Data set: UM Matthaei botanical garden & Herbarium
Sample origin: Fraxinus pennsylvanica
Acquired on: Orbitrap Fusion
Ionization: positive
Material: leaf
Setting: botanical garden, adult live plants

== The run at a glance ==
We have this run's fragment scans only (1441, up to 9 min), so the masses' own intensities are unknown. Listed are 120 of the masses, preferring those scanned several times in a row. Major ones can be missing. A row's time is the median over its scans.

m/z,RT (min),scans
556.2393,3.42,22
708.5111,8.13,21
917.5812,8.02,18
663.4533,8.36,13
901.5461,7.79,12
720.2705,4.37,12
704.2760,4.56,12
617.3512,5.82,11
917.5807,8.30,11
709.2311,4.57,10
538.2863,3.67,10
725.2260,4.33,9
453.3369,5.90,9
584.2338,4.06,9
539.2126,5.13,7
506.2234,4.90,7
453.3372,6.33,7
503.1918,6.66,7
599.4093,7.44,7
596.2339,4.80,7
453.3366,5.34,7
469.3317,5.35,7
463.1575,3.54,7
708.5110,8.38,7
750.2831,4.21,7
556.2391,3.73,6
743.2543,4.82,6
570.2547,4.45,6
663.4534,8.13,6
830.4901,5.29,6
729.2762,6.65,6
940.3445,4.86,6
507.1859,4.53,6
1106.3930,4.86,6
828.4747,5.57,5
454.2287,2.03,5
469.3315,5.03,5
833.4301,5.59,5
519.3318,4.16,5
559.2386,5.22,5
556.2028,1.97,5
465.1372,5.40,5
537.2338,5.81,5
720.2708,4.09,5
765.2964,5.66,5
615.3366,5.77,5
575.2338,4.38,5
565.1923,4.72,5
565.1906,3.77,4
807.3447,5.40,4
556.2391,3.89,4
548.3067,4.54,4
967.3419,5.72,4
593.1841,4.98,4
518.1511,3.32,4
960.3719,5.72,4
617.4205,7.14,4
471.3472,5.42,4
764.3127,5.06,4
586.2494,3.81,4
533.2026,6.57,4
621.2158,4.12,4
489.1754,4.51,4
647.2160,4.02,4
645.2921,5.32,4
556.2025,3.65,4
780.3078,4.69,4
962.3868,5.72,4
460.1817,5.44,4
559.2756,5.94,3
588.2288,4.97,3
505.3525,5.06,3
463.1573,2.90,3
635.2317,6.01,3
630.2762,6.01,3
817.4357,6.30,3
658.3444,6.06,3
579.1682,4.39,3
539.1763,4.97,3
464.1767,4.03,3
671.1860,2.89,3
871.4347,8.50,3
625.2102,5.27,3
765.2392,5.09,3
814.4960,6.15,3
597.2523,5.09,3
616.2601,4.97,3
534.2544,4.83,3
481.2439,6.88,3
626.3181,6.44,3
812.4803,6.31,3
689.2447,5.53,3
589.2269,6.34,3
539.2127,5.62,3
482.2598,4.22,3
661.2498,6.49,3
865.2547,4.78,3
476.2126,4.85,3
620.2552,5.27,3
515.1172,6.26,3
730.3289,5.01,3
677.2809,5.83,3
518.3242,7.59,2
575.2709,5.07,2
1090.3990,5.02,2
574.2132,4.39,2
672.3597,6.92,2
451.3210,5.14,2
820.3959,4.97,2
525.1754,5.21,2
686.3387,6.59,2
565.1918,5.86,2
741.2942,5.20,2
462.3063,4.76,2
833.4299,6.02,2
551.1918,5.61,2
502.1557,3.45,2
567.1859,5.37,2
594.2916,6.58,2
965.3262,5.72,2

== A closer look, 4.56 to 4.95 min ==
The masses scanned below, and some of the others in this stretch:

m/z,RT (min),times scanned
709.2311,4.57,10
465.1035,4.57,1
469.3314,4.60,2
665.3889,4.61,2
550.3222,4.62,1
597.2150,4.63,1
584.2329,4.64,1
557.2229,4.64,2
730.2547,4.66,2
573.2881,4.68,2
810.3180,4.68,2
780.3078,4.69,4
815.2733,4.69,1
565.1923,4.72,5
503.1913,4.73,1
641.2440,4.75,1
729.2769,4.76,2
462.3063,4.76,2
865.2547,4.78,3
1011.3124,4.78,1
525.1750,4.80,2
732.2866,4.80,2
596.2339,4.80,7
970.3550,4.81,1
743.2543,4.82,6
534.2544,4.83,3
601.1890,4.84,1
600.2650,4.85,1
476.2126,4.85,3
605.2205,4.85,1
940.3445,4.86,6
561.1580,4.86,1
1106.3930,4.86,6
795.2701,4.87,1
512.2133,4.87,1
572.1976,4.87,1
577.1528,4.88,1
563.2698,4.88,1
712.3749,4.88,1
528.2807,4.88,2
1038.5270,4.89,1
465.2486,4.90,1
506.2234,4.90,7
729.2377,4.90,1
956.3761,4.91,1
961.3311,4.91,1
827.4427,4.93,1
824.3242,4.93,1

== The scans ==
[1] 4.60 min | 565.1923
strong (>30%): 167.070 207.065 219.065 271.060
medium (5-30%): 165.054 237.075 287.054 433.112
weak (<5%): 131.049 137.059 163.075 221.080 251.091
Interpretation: Composition C27H33O13+; not identified further. Estimated probability 0.91.
Peak assignments: 131.049 C9H7O+; 165.054 C9H9O3+; 167.070 C9H11O3+; 207.065 C11H11O4+; 219.065 C12H11O4+; 237.075 C12H13O5+; 271.060 C15H11O5+; 287.054 C15H11O6+; 433.112 C21H21O10+

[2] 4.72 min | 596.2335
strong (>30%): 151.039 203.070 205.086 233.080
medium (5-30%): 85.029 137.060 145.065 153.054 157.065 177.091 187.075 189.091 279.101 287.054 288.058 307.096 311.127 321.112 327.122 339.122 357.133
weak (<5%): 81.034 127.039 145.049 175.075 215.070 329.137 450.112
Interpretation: Putatively 8-Hydroxypinoresinol-acetat (C28H34O13, [M+NH4]+): COc1cc(C2OCC3(OC(C)=O)C(c4ccc(OC5OC(CO)C(O)C(O)C5O)c(OC)c4)OCC23)ccc1O No standard was run, so an isomer is possible. Belongs to Lignans, neolignans and related compounds > Lignan glycosides.
Peak assignments: 81.034 C5H5O+; 85.029 C4H5O2+; 137.060 C8H9O2+; 145.049 C6H9O4+; 145.065 C10H9O+; 151.039 C8H7O3+; 153.054 C8H9O3+; 157.065 C11H9O+; 175.075 C11H11O2+; 177.091 C11H13O2+; 187.075 C12H11O2+; 189.091 C12H13O2+; 203.070 C12H11O3+; 205.086 C12H13O3+; 233.080 C13H13O4+; 279.101 C18H15O3+; 307.096 C19H15O4+; 311.127 C19H19O4+; 321.112 C20H17O4+; 327.122 C19H19O5+; 329.137 C19H21O5+; 339.122 C20H19O5+; 357.133 C20H21O6+

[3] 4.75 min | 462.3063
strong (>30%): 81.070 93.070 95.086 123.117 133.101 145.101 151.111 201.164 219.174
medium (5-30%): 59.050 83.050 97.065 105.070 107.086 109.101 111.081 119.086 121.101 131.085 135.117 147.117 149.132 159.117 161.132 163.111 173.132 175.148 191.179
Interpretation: Level 3: related to the [M+NH4]+ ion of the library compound, CC(CCOC(=O)CCC(=O)O)CCC1(C)C(C)CCC2(C)C1CC(O)C(O)C2(C)O, with +O -CH2 (+1.9793 Da). Ion C23H44NO8+, neutral C23H40O8. Treat the relationship as a lead only.
Peak assignments: 59.050 C3H7O+; 81.070 C6H9+; 83.050 C5H7O+; 93.070 C7H9+; 95.086 C7H11+; 97.065 C6H9O+; 105.070 C8H9+; 107.086 C8H11+; 109.101 C8H13+; 111.081 C7H11O+; 119.086 C9H11+; 121.101 C9H13+; 123.117 C9H15+; 131.085 C10H11+; 133.101 C10H13+; 135.117 C10H15+; 145.101 C11H13+; 147.117 C11H15+; 149.132 C11H17+; 151.111 C10H15O+; 159.117 C12H15+; 161.132 C12H17+; 163.111 C11H15O+; 173.132 C13H17+; 175.148 C13H19+; 201.164 C15H21+

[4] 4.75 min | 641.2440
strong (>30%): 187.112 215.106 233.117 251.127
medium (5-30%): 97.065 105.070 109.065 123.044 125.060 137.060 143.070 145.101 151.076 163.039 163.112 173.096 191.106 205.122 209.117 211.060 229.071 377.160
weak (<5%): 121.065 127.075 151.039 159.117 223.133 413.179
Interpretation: Best ion formula, uncertain: C30H41O15+. Estimated probability 0.59.
Peak assignments: 97.065 C6H9O+; 105.070 C8H9+; 109.065 C7H9O+; 121.065 C8H9O+; 123.044 C7H7O2+; 125.060 C7H9O2+; 127.075 C7H11O2+; 137.060 C8H9O2+; 143.070 C7H11O3+; 145.101 C11H13+; 151.039 C8H7O3+; 151.076 C9H11O2+; 163.039 C9H7O3+; 163.112 C11H15O+; 173.096 C12H13O+; 187.112 C13H15O+; 191.106 C12H15O2+; 205.122 C13H17O2+; 209.117 C12H17O3+; 211.060 C10H11O5+; 215.106 C14H15O2+; 229.071 C10H13O6+; 233.117 C14H17O3+; 251.127 C14H19O4+; 377.160 C20H25O7+

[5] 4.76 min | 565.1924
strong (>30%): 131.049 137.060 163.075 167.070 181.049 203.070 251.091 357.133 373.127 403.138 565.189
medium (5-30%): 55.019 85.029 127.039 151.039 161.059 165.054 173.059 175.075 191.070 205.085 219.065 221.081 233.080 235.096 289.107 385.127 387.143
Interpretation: Composition C27H33O13+; not identified further. Estimated probability 1.00. Class: Lignan glycosides.
Peak assignments: 55.019 C3H3O+; 85.029 C4H5O2+; 127.039 C6H7O3+; 131.049 C9H7O+; 137.060 C8H9O2+; 151.039 C8H7O3+; 161.059 C10H9O2+; 163.075 C10H11O2+; 165.054 C9H9O3+; 167.070 C9H11O3+; 173.059 C11H9O2+; 175.075 C11H11O2+; 181.049 C9H9O4+; 191.070 C11H11O3+; 203.070 C12H11O3+; 205.085 C12H13O3+; 219.065 C12H11O4+; 221.081 C12H13O4+; 233.080 C13H13O4+; 235.096 C13H15O4+; 251.091 C13H15O5+; 289.107 C16H17O5+; 357.133 C20H21O6+; 373.127 C20H21O7+; 385.127 C21H21O7+; 387.143 C21H23O7+; 403.138 C21H23O8+; 565.189 C27H33O13+ precursor

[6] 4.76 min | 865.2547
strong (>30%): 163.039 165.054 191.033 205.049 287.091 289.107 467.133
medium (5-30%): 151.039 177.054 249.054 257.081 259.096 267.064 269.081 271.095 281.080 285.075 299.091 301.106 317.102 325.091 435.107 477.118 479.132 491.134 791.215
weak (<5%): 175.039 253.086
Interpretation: Best ion formula, uncertain: C43H45O19+. Estimated probability 0.63.
Peak assignments: 151.039 C8H7O3+; 163.039 C9H7O3+; 165.054 C9H9O3+; 175.039 C10H7O3+; 177.054 C10H9O3+; 191.033 C10H7O4+; 205.049 C11H9O4+; 249.054 C16H9O3+; 257.081 C15H13O4+; 259.096 C15H15O4+; 267.064 C16H11O4+; 269.081 C16H13O4+; 271.095 C16H15O4+; 281.080 C17H13O4+; 285.075 C16H13O5+; 287.091 C16H15O5+; 289.107 C16H17O5+; 299.091 C17H15O5+; 301.106 C17H17O5+; 317.102 C17H17O6+; 325.091 C15H17O8+; 435.107 C24H19O8+; 467.133 C25H23O9+; 477.118 C26H21O9+; 479.132 C26H23O9+; 491.134 C27H23O9+; 791.215 C40H39O17+ loss of C3H6O2

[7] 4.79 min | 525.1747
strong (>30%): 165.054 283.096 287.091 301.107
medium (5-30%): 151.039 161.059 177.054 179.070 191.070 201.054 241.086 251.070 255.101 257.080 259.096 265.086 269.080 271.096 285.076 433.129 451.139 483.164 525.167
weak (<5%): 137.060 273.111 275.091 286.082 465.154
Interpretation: Best ion formula, uncertain: C28H29O10+. Estimated probability 0.74.
Peak assignments: 137.060 C8H9O2+; 151.039 C8H7O3+; 161.059 C10H9O2+; 165.054 C9H9O3+; 177.054 C10H9O3+; 179.070 C10H11O3+; 191.070 C11H11O3+; 201.054 C12H9O3+; 241.086 C15H13O3+; 251.070 C16H11O3+; 255.101 C16H15O3+; 257.080 C15H13O4+; 259.096 C15H15O4+; 265.086 C17H13O3+; 269.080 C16H13O4+; 271.096 C16H15O4+; 273.111 C16H17O4+; 275.091 C15H15O5+; 283.096 C17H15O4+; 285.076 C16H13O5+; 287.091 C16H15O5+; 301.107 C17H17O5+; 433.129 C25H21O7+ loss of C3H8O3; 451.139 C25H23O8+ loss of C3H6O2; 465.154 C26H25O8+ loss of C2H4O2; 483.164 C26H27O9+ loss of C2H2O

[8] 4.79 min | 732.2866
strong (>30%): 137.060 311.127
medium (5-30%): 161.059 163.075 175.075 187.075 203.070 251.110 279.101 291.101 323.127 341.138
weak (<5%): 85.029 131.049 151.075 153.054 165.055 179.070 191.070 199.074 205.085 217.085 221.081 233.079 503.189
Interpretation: Likely formula C36H42O15 ([M+NH4]+, ion C36H46NO15+). Estimated probability 0.98.
Peak assignments: 137.060 C8H9O2+; 161.059 C10H9O2+; 163.075 C10H11O2+; 175.075 C11H11O2+; 187.075 C12H11O2+; 203.070 C12H11O3+; 221.081 C12H13O4+; 279.101 C18H15O3+; 291.101 C19H15O3+; 311.127 C19H19O4+; 323.127 C20H19O4+; 341.138 C20H21O5+

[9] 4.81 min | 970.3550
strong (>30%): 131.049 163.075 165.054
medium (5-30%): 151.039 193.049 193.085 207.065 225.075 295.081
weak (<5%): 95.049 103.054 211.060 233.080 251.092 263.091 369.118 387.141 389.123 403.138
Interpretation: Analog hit: Sambacolignoside | CC=C1C(OC2OC(CO)C(O)C(O)C2O)OC=C(C(=O)OC)C1CC(=O)OCC1OC(OC23COC(c4ccc(O)c(OC)c4)C2COC3c2ccc(O)c(OC)c2)C(O)C(O)C1O | [M+NH4]+ | delta +30.0106 | +CH2O. That gives C44H56O23 ([M+NH4]+). Treat the relationship as a lead only.
Peak assignments: 95.049 C6H7O+; 103.054 C8H7+; 131.049 C9H7O+; 151.039 C8H7O3+; 163.075 C10H11O2+; 165.054 C9H9O3+; 193.049 C10H9O4+; 193.085 C11H13O3+; 207.065 C11H11O4+; 211.060 C10H11O5+; 225.075 C11H13O5+; 233.080 C13H13O4+; 263.091 C14H15O5+; 295.081 C14H15O7+; 389.123 C20H21O8+

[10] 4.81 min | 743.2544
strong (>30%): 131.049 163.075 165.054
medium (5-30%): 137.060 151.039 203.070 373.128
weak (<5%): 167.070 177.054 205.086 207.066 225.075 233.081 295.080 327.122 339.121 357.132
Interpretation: Candidate ion formulas, none certain: C37H43O16+ 0.74. If right, neutral C37H42O16, [M+H]+. If C37H43O16+: fragments: 373.128 C20H21O7+, 357.132 C20H21O6+, 203.070 C12H11O3+, 167.070 C9H11O3+, 165.054 C9H9O3+, 163.075 C10H11O2+, 151.039 C8H7O3+, 137.060 C8H9O2+, 131.049 C9H7O+.

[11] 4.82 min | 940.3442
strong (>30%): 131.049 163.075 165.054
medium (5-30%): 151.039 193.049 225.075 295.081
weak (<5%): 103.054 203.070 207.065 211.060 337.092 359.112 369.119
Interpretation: Likely formula C43H54O22 ([M+NH4]+, ion C43H58NO22+). Estimated probability 0.97. Class: Lignan glycosides.
Possible structures for C43H54O22 [M+NH4]+ (probability): 0.21 Sambacolignoside, CC=C1C(OC2OC(CO)C(O)C(O)C2O)OC=C(C(=O)OC)C1CC(=O)OCC1OC(OC23COC(c4ccc(O)c(OC)c4)C2COC3c2ccc(O)c(OC)c2)C(O)C(O)C1O; 0.79 other
Peak assignments: 131.049 C9H7O+; 151.039 C8H7O3+; 163.075 C10H11O2+; 165.054 C9H9O3+; 193.049 C10H9O4+; 207.065 C11H11O4+; 225.075 C11H13O5+; 295.081 C14H15O7+

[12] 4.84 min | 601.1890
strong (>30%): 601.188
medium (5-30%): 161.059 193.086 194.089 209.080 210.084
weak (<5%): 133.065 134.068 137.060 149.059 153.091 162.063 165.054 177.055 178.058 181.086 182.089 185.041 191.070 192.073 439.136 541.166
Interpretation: Elutes with scan 2, and together they fit one molecule, C28H34O13, as [M+NH4]+ there and [M+Na]+ here. So this ion is probably C28H34NaO13+.
Peak assignments: 149.059 C9H9O2+; 161.059 C10H9O2+; 165.054 C9H9O3+; 177.055 C10H9O3+; 181.086 C10H13O3+; 191.070 C11H11O3+; 193.086 C11H13O3+; 209.080 C11H13O4+; 439.136 C22H24NaO8+; 541.166 C26H30NaO11+ loss of C2H4O2; 601.188 C28H34NaO13+ precursor

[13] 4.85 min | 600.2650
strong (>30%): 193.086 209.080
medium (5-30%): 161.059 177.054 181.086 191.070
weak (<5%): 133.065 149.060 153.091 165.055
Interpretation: Likely formula C28H38O13 ([M+NH4]+, ion C28H42NO13+). Estimated probability 0.99.
Peak assignments: 149.060 C9H9O2+; 161.059 C10H9O2+; 177.054 C10H9O3+; 181.086 C10H13O3+; 191.070 C11H11O3+; 193.086 C11H13O3+; 209.080 C11H13O4+

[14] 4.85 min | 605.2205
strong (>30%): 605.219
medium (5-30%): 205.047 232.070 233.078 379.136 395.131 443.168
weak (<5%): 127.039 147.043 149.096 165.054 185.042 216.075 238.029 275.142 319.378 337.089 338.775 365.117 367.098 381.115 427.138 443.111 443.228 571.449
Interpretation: Comes out with scan 13, and the two masses fit one molecule, C28H38O13, as [M+NH4]+ there and [M+Na]+ here. Tentatively COc1cc(C=CCO)cc(OC)c1OC(C)C(O)c1cc(OC)c(OC2OC(CO)C(O)C(O)C2O)c(OC)c1 or a related isomer (C28H38O13, [M+Na]+). Estimated probability 0.50.
Possible structures for C28H38O13 [M+Na]+ (probability): 0.21 COc1cc(C=CCO)cc(OC)c1OC(C)C(O)c1cc(OC)c(OC2OC(CO)C(O)C(O)C2O)c(OC)c1; 0.79 other
Peak assignments: 147.043 C9H7O2+; 149.096 C10H13O+; 165.054 C9H9O3+; 185.042 C6H10NaO5+; 205.047 C9H10NaO4+; 232.070 C11H13NaO4+•; 233.078 C11H14NaO4+; 337.089 C14H18NaO8+; 379.136 C17H24NaO8+; 381.115 C16H22NaO9+; 395.131 C17H24NaO9+; 427.138 C21H24NaO8+; 443.168 C22H28NaO8+; 443.228 C22H35O9+; 605.219 C28H38NaO13+ precursor

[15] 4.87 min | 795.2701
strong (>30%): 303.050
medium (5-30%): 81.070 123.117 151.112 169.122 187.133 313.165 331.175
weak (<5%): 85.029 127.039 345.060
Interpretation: Best ion formula, uncertain: C37H47O19+. Estimated probability 0.79. Class: Flavonoids.
Peak assignments: 81.070 C6H9+; 123.117 C9H15+; 151.112 C10H15O+; 169.122 C10H17O2+; 187.133 C10H19O3+; 303.050 C15H11O7+; 313.165 C16H25O6+; 331.175 C16H27O7+

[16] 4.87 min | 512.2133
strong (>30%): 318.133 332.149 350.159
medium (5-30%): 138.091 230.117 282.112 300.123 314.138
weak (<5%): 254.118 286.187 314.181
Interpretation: Likely formula C24H33NO11 ([M+H]+, ion C24H34NO11+). Estimated probability 0.94.
Peak assignments: 138.091 C8H12NO+; 230.117 C14H16NO2+; 300.123 C17H18NO4+; 314.138 C18H20NO4+; 318.133 C17H20NO5+; 332.149 C18H22NO5+; 350.159 C18H24NO6+

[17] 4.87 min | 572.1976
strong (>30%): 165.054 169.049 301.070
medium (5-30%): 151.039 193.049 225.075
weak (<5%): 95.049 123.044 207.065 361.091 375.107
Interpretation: Likely formula C25H30O14 ([M+NH4]+, ion C25H34NO14+). Estimated probability 0.99.
Peak assignments: 123.044 C7H7O2+; 151.039 C8H7O3+; 165.054 C9H9O3+; 169.049 C8H9O4+; 193.049 C10H9O4+; 225.075 C11H13O5+; 301.070 C16H13O6+

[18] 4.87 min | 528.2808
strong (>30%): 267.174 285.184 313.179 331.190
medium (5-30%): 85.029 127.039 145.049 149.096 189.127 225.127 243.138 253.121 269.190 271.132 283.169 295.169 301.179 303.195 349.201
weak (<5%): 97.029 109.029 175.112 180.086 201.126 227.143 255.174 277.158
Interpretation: Likely formula C26H38O10 ([M+NH4]+, ion C26H42NO10+). Estimated probability 0.99.
Peak assignments: 85.029 C4H5O2+; 127.039 C6H7O3+; 145.049 C6H9O4+; 149.096 C10H13O+; 175.112 C12H15O+; 180.086 C6H14NO5+; 189.127 C13H17O+; 225.127 C16H17O+; 227.143 C16H19O+; 243.138 C16H19O2+; 253.121 C17H17O2+; 267.174 C19H23O+; 269.190 C19H25O+; 271.132 C17H19O3+; 283.169 C19H23O2+; 285.184 C19H25O2+; 301.179 C19H25O3+; 303.195 C19H27O3+; 331.190 C20H27O4+; 349.201 C20H29O5+

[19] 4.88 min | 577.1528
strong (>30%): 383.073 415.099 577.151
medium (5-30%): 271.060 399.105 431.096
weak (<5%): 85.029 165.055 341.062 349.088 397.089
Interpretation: Appears at about the same time as scan 17, and together they fit one molecule, C25H30O14, as [M+NH4]+ there and [M+Na]+ here. Tentatively COC(=O)C1=COC(OC2OC(CO)C(O)C(O)C2O)C(=CC(=O)OCCc2ccc(O)cc2)C1CC(=O)O or a related isomer (C25H30O14, [M+Na]+). Estimated probability 0.52. Class: Prenol lipids.
Peak assignments: 165.055 C9H9O3+; 271.060 C15H11O5+; 383.073 C18H16NaO8+; 397.089 C19H18NaO8+; 399.105 C19H20NaO8+; 415.099 C19H20NaO9+; 577.151 C25H30NaO14+ precursor

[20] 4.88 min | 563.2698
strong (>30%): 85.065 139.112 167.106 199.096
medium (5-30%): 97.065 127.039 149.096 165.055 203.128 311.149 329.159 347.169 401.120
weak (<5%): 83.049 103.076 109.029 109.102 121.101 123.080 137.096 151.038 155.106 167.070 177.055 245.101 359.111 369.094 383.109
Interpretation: Likely formula C26H42O13 ([M+H]+, ion C26H43O13+). Estimated probability 0.93.
Peak assignments: 85.065 C5H9O+; 97.065 C6H9O+; 103.076 C5H11O2+; 109.102 C8H13+; 121.101 C9H13+; 127.039 C6H7O3+; 139.112 C9H15O+; 149.096 C10H13O+; 165.055 C9H9O3+; 167.070 C9H11O3+; 167.106 C10H15O2+; 199.096 C10H15O4+; 203.128 C10H19O4+; 245.101 C11H17O6+; 311.149 C16H23O6+; 329.159 C16H25O7+; 347.169 C16H27O8+

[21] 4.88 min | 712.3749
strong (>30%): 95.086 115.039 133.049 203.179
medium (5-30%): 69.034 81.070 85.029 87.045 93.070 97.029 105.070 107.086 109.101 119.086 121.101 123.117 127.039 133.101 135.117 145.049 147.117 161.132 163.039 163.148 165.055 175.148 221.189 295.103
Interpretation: Likely formula C32H54O16 ([M+NH4]+, ion C32H58NO16+). Estimated probability 0.99. Class: Prenol lipids.
Peak assignments: 69.034 C4H5O+; 81.070 C6H9+; 85.029 C4H5O2+; 87.045 C4H7O2+; 93.070 C7H9+; 95.086 C7H11+; 97.029 C5H5O2+; 105.070 C8H9+; 107.086 C8H11+; 109.101 C8H13+; 115.039 C5H7O3+; 119.086 C9H11+; 121.101 C9H13+; 123.117 C9H15+; 127.039 C6H7O3+; 133.049 C5H9O4+; 133.101 C10H13+; 135.117 C10H15+; 145.049 C6H9O4+; 147.117 C11H15+; 161.132 C12H17+; 163.039 C9H7O3+; 163.148 C12H19+; 165.055 C9H9O3+; 175.148 C13H19+; 203.179 C15H23+; 221.189 C15H25O+; 295.103 C11H19O9+

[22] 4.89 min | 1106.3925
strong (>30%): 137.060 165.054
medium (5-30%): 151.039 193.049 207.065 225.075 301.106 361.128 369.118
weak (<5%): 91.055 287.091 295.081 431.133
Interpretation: Tentatively CC=C1C(OC2OC(CO)C(O)C(O)C2O)OC=C(C(=O)OC)C1CC(=O)OCCc1ccc(OOC2OC(COC(=O)CC3C(C(=O)OC)=COC(OC4OC(CO)C(O)C(O)C4O)C3=CC)C(O)C(O)C2O)cc1 or a related isomer (C48H64O28, [M+NH4]+). Estimated probability 0.51. Class: Saccharolipids.
Possible structures for C48H64O28 [M+NH4]+ (probability): 0.30 CC=C1C(OC2OC(CO)C(O)C(O)C2O)OC=C(C(=O)OC)C1CC(=O)OCCc1ccc(OOC2OC(COC(=O)CC3C(C(=O)OC)=COC(OC4OC(CO)C(O)C(O)C4O)C3=CC)C(O)C(O)C2O)cc1; 0.70 other
Peak assignments: 137.060 C8H9O2+; 151.039 C8H7O3+; 165.054 C9H9O3+; 193.049 C10H9O4+; 207.065 C11H11O4+; 225.075 C11H13O5+; 301.106 C17H17O5+; 361.128 C19H21O7+; 369.118 C17H21O9+

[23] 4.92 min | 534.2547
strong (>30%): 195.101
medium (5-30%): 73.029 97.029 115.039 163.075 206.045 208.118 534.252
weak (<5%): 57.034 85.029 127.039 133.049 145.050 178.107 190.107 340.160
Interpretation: Likely formula C24H36O12 ([M+NH4]+, ion C24H40NO12+). Estimated probability 0.74.
Peak assignments: 73.029 C3H5O2+; 97.029 C5H5O2+; 115.039 C5H7O3+; 163.075 C10H11O2+; 195.101 C11H15O3+; 206.045 C10H8NO4+; 208.118 C8H18NO5+; 340.160 C13H26NO9+; 534.252 C24H40NO12+ precursor

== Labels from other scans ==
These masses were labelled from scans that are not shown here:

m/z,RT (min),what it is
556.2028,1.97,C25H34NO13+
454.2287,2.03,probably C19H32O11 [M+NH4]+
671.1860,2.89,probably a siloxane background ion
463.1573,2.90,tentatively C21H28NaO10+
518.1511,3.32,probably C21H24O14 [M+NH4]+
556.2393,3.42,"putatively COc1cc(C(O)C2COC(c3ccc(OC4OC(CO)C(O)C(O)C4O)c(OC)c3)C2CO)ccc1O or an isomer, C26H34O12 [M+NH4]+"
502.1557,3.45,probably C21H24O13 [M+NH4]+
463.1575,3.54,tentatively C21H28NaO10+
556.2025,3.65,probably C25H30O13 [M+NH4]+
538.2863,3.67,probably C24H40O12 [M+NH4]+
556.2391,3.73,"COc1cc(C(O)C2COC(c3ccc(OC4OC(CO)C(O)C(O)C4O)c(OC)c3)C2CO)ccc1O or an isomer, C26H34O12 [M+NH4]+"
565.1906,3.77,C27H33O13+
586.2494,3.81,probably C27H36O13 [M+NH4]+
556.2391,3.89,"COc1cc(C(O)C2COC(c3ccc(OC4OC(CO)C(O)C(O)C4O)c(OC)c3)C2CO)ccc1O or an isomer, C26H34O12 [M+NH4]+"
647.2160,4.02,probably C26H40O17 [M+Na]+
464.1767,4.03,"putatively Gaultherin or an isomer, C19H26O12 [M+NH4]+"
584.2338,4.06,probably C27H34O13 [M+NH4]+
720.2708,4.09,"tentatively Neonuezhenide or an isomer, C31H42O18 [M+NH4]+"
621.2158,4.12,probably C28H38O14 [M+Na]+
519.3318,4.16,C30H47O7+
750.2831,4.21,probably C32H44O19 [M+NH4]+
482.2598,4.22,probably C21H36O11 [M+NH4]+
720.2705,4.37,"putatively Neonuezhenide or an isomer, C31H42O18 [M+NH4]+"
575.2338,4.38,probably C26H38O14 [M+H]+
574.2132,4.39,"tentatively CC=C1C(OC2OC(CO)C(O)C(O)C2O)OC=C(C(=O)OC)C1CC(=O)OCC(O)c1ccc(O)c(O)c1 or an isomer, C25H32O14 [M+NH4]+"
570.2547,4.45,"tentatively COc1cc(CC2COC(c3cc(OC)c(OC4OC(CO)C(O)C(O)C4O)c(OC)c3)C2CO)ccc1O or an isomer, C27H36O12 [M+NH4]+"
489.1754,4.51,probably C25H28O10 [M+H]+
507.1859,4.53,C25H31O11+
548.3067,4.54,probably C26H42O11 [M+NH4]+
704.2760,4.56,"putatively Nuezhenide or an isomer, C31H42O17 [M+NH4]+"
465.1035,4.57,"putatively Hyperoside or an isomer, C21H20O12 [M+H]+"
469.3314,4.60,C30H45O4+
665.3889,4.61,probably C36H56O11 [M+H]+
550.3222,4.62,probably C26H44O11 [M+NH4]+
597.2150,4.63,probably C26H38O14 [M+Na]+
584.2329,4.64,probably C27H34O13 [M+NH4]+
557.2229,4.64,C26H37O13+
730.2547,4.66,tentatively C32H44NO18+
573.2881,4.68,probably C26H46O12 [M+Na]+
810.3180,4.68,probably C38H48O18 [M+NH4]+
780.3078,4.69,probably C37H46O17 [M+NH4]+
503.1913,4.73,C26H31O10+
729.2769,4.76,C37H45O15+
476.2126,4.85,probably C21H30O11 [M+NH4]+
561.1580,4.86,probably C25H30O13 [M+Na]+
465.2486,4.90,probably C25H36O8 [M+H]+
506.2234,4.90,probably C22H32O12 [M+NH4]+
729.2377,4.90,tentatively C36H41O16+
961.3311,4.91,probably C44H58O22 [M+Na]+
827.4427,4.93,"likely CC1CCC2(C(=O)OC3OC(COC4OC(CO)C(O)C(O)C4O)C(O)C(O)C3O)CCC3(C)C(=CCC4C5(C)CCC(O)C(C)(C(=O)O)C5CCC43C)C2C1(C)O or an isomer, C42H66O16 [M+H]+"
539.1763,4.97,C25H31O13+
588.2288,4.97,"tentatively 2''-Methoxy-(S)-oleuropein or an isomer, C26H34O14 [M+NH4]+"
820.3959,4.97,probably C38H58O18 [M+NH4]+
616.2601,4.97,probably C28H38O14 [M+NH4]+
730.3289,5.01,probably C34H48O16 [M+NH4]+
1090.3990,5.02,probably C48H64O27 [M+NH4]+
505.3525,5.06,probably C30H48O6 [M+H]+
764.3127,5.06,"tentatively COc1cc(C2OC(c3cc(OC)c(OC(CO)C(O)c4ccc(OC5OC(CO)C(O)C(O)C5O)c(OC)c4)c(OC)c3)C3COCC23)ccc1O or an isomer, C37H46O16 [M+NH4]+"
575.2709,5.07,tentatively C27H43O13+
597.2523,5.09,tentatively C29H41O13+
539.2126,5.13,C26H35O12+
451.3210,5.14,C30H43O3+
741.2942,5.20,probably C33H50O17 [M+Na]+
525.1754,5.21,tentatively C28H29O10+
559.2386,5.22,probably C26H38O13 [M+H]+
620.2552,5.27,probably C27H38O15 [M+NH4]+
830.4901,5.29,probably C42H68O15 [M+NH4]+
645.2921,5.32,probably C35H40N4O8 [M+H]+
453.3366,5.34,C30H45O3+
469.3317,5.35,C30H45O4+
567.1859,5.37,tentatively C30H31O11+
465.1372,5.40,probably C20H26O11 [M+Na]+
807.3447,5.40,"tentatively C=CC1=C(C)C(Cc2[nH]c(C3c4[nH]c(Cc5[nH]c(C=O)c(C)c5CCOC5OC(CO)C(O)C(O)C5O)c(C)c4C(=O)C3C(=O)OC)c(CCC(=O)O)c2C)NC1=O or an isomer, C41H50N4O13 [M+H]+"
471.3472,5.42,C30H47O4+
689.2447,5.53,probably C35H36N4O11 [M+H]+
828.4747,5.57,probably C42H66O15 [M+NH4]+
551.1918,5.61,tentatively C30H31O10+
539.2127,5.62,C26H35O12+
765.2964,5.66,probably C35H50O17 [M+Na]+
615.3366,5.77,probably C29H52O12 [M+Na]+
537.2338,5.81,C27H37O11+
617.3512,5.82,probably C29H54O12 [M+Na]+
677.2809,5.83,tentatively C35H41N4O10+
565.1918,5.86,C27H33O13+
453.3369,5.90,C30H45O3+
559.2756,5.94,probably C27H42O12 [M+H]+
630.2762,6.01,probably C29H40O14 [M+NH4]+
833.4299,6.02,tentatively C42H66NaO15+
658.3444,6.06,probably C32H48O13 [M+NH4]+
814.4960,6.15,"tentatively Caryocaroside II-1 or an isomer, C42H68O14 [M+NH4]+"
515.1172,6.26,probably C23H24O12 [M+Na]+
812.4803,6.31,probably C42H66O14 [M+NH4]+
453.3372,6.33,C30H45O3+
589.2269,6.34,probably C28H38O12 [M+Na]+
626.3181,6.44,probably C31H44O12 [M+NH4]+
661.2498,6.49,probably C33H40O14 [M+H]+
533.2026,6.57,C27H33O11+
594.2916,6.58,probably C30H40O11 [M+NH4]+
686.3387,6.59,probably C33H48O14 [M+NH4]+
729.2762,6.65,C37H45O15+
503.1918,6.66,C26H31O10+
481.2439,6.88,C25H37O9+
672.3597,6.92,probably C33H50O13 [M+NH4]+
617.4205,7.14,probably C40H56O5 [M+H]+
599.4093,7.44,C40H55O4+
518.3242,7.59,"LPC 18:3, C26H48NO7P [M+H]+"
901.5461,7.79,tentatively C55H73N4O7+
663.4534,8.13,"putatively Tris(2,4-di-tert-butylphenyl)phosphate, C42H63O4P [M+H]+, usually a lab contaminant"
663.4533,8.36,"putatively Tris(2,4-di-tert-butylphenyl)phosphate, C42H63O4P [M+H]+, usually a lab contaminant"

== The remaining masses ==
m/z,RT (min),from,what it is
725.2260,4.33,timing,probably [M+Na]+ of the molecule that gives 720.2705 (putatively Neonuezhenide or an isomer)
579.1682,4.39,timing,probably [M+Na]+ of the molecule that gives 574.2132 (C25H32O14)
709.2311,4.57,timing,probably [M+Na]+ of the molecule that gives 704.2760 (putatively Nuezhenide or an isomer)
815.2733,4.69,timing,probably [M+Na]+ of the molecule that gives 810.3180 (C38H48O18)
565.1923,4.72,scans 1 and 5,C27H33O13+
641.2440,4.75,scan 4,tentatively C30H41O15+
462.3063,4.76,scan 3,probably C23H40O8 [M+NH4]+
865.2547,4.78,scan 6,tentatively C43H45O19+
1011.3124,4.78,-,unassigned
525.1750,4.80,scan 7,tentatively C28H29O10+
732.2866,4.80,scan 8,probably C36H42O15 [M+NH4]+
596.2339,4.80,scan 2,"putatively 8-Hydroxypinoresinol-acetat or an isomer, C28H34O13 [M+NH4]+"
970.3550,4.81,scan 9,probably C44H56O23 [M+NH4]+
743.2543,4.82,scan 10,unassigned
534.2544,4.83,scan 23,probably C24H36O12 [M+NH4]+
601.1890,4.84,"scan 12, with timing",probably [M+Na]+ of the molecule that gives 596.2339 (putatively 8-Hydroxypinoresinol-acetat or an isomer)
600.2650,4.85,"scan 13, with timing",probably [M+NH4]+ of the molecule that gives 605.2205 (C28H38O13)
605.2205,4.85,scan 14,"tentatively COc1cc(C=CCO)cc(OC)c1OC(C)C(O)c1cc(OC)c(OC2OC(CO)C(O)C(O)C2O)c(OC)c1 or an isomer, C28H38O13 [M+Na]+"
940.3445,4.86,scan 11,probably C43H54O22 [M+NH4]+
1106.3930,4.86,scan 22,"tentatively CC=C1C(OC2OC(CO)C(O)C(O)C2O)OC=C(C(=O)OC)C1CC(=O)OCCc1ccc(OOC2OC(COC(=O)CC3C(C(=O)OC)=COC(OC4OC(CO)C(O)C(O)C4O)C3=CC)C(O)C(O)C2O)cc1 or an isomer, C48H64O28 [M+NH4]+"
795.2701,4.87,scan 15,tentatively C37H47O19+
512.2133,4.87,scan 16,probably C24H33NO11 [M+H]+
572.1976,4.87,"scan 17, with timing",probably [M+NH4]+ of the molecule that gives 577.1528 (C25H30O14)
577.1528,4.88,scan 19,"tentatively COC(=O)C1=COC(OC2OC(CO)C(O)C(O)C2O)C(=CC(=O)OCCc2ccc(O)cc2)C1CC(=O)O or an isomer, C25H30O14 [M+Na]+"
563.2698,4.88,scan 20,probably C26H42O13 [M+H]+
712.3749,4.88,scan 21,probably C32H54O16 [M+NH4]+
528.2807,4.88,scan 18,probably C26H38O10 [M+NH4]+
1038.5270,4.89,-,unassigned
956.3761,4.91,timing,probably [M+NH4]+ of the molecule that gives 961.3311 (C44H58O22)
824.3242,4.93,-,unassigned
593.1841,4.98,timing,probably [M+Na]+ of the molecule that gives 588.2288 (tentatively 2''-Methoxy-(S)-oleuropein or an isomer)
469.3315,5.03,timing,probably [M+H-2H2O]+ of the molecule that gives 505.3525 (C30H48O6)
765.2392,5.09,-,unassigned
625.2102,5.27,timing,probably [M+Na]+ of the molecule that gives 620.2552 (C27H38O15)
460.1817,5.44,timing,probably [M+NH4]+ of the molecule that gives 465.1372 (C20H26O11)
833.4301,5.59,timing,probably [M+Na]+ of the molecule that gives 828.4747 (C42H66O15)
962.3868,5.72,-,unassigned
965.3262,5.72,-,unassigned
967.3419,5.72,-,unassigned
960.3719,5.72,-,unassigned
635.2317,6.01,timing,probably [M+Na]+ of the molecule that gives 630.2762 (C29H40O14)
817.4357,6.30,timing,probably [M+Na]+ of the molecule that gives 812.4803 (C42H66O14)
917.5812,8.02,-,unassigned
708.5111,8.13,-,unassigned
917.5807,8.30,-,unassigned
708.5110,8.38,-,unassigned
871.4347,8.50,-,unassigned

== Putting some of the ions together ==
- At 4.37 min, 2 masses probably come from one molecule, putatively Neonuezhenide or an isomer (C31H42O18): 720.2705 [M+NH4]+ and 725.2260 [M+Na]+.
- At 4.39 min, 2 masses probably come from one molecule, tentatively CC=C1C(OC2OC(CO)C(O)C(O)C2O)OC=C(C(=O)OC)C1CC(=O)OCC(O)c1ccc(O)c(O)c1 or an isomer (C25H32O14): 574.2132 [M+NH4]+ and 579.1682 [M+Na]+.
- At 4.56 min, 2 masses probably come from one molecule, putatively Nuezhenide or an isomer (C31H42O17): 704.2760 [M+NH4]+ and 709.2311 [M+Na]+.
- At 4.68 min, 2 masses probably come from one molecule, C38H48O18: 810.3180 [M+NH4]+ and 815.2733 [M+Na]+.
- At 4.80 min, 2 masses probably come from one molecule, putatively 8-Hydroxypinoresinol-acetat or an isomer (C28H34O13): 596.2339 [M+NH4]+ and 601.1890 [M+Na]+.
- At 4.85 min, 2 masses probably come from one molecule, tentatively COc1cc(C=CCO)cc(OC)c1OC(C)C(O)c1cc(OC)c(OC2OC(CO)C(O)C(O)C2O)c(OC)c1 or an isomer (C28H38O13): 605.2205 [M+Na]+ and 600.2650 [M+NH4]+.
- At 4.88 min, 2 masses probably come from one molecule, tentatively COC(=O)C1=COC(OC2OC(CO)C(O)C(O)C2O)C(=CC(=O)OCCc2ccc(O)cc2)C1CC(=O)O or an isomer (C25H30O14): 577.1528 [M+Na]+ and 572.1976 [M+NH4]+.
- At 4.91 min, 2 masses probably come from one molecule, C44H58O22: 961.3311 [M+Na]+ and 956.3761 [M+NH4]+.
- At 4.97 min, 2 masses probably come from one molecule, tentatively 2''-Methoxy-(S)-oleuropein or an isomer (C26H34O14): 588.2288 [M+NH4]+ and 593.1841 [M+Na]+.
- At 5.06 min, 2 masses probably come from one molecule, C30H48O6: 505.3525 [M+H]+ and 469.3315 [M+H-2H2O]+.
- At 5.27 min, 2 masses probably come from one molecule, C27H38O15: 620.2552 [M+NH4]+ and 625.2102 [M+Na]+.
- At 5.40 min, 2 masses probably come from one molecule, C20H26O11: 465.1372 [M+Na]+ and 460.1817 [M+NH4]+.
- At 5.57 min, 2 masses probably come from one molecule, C42H66O15: 828.4747 [M+NH4]+ and 833.4301 [M+Na]+.
- At 6.01 min, 2 masses probably come from one molecule, C29H40O14: 630.2762 [M+NH4]+ and 635.2317 [M+Na]+.
- At 6.31 min, 2 masses probably come from one molecule, C42H66O14: 812.4803 [M+NH4]+ and 817.4357 [M+Na]+.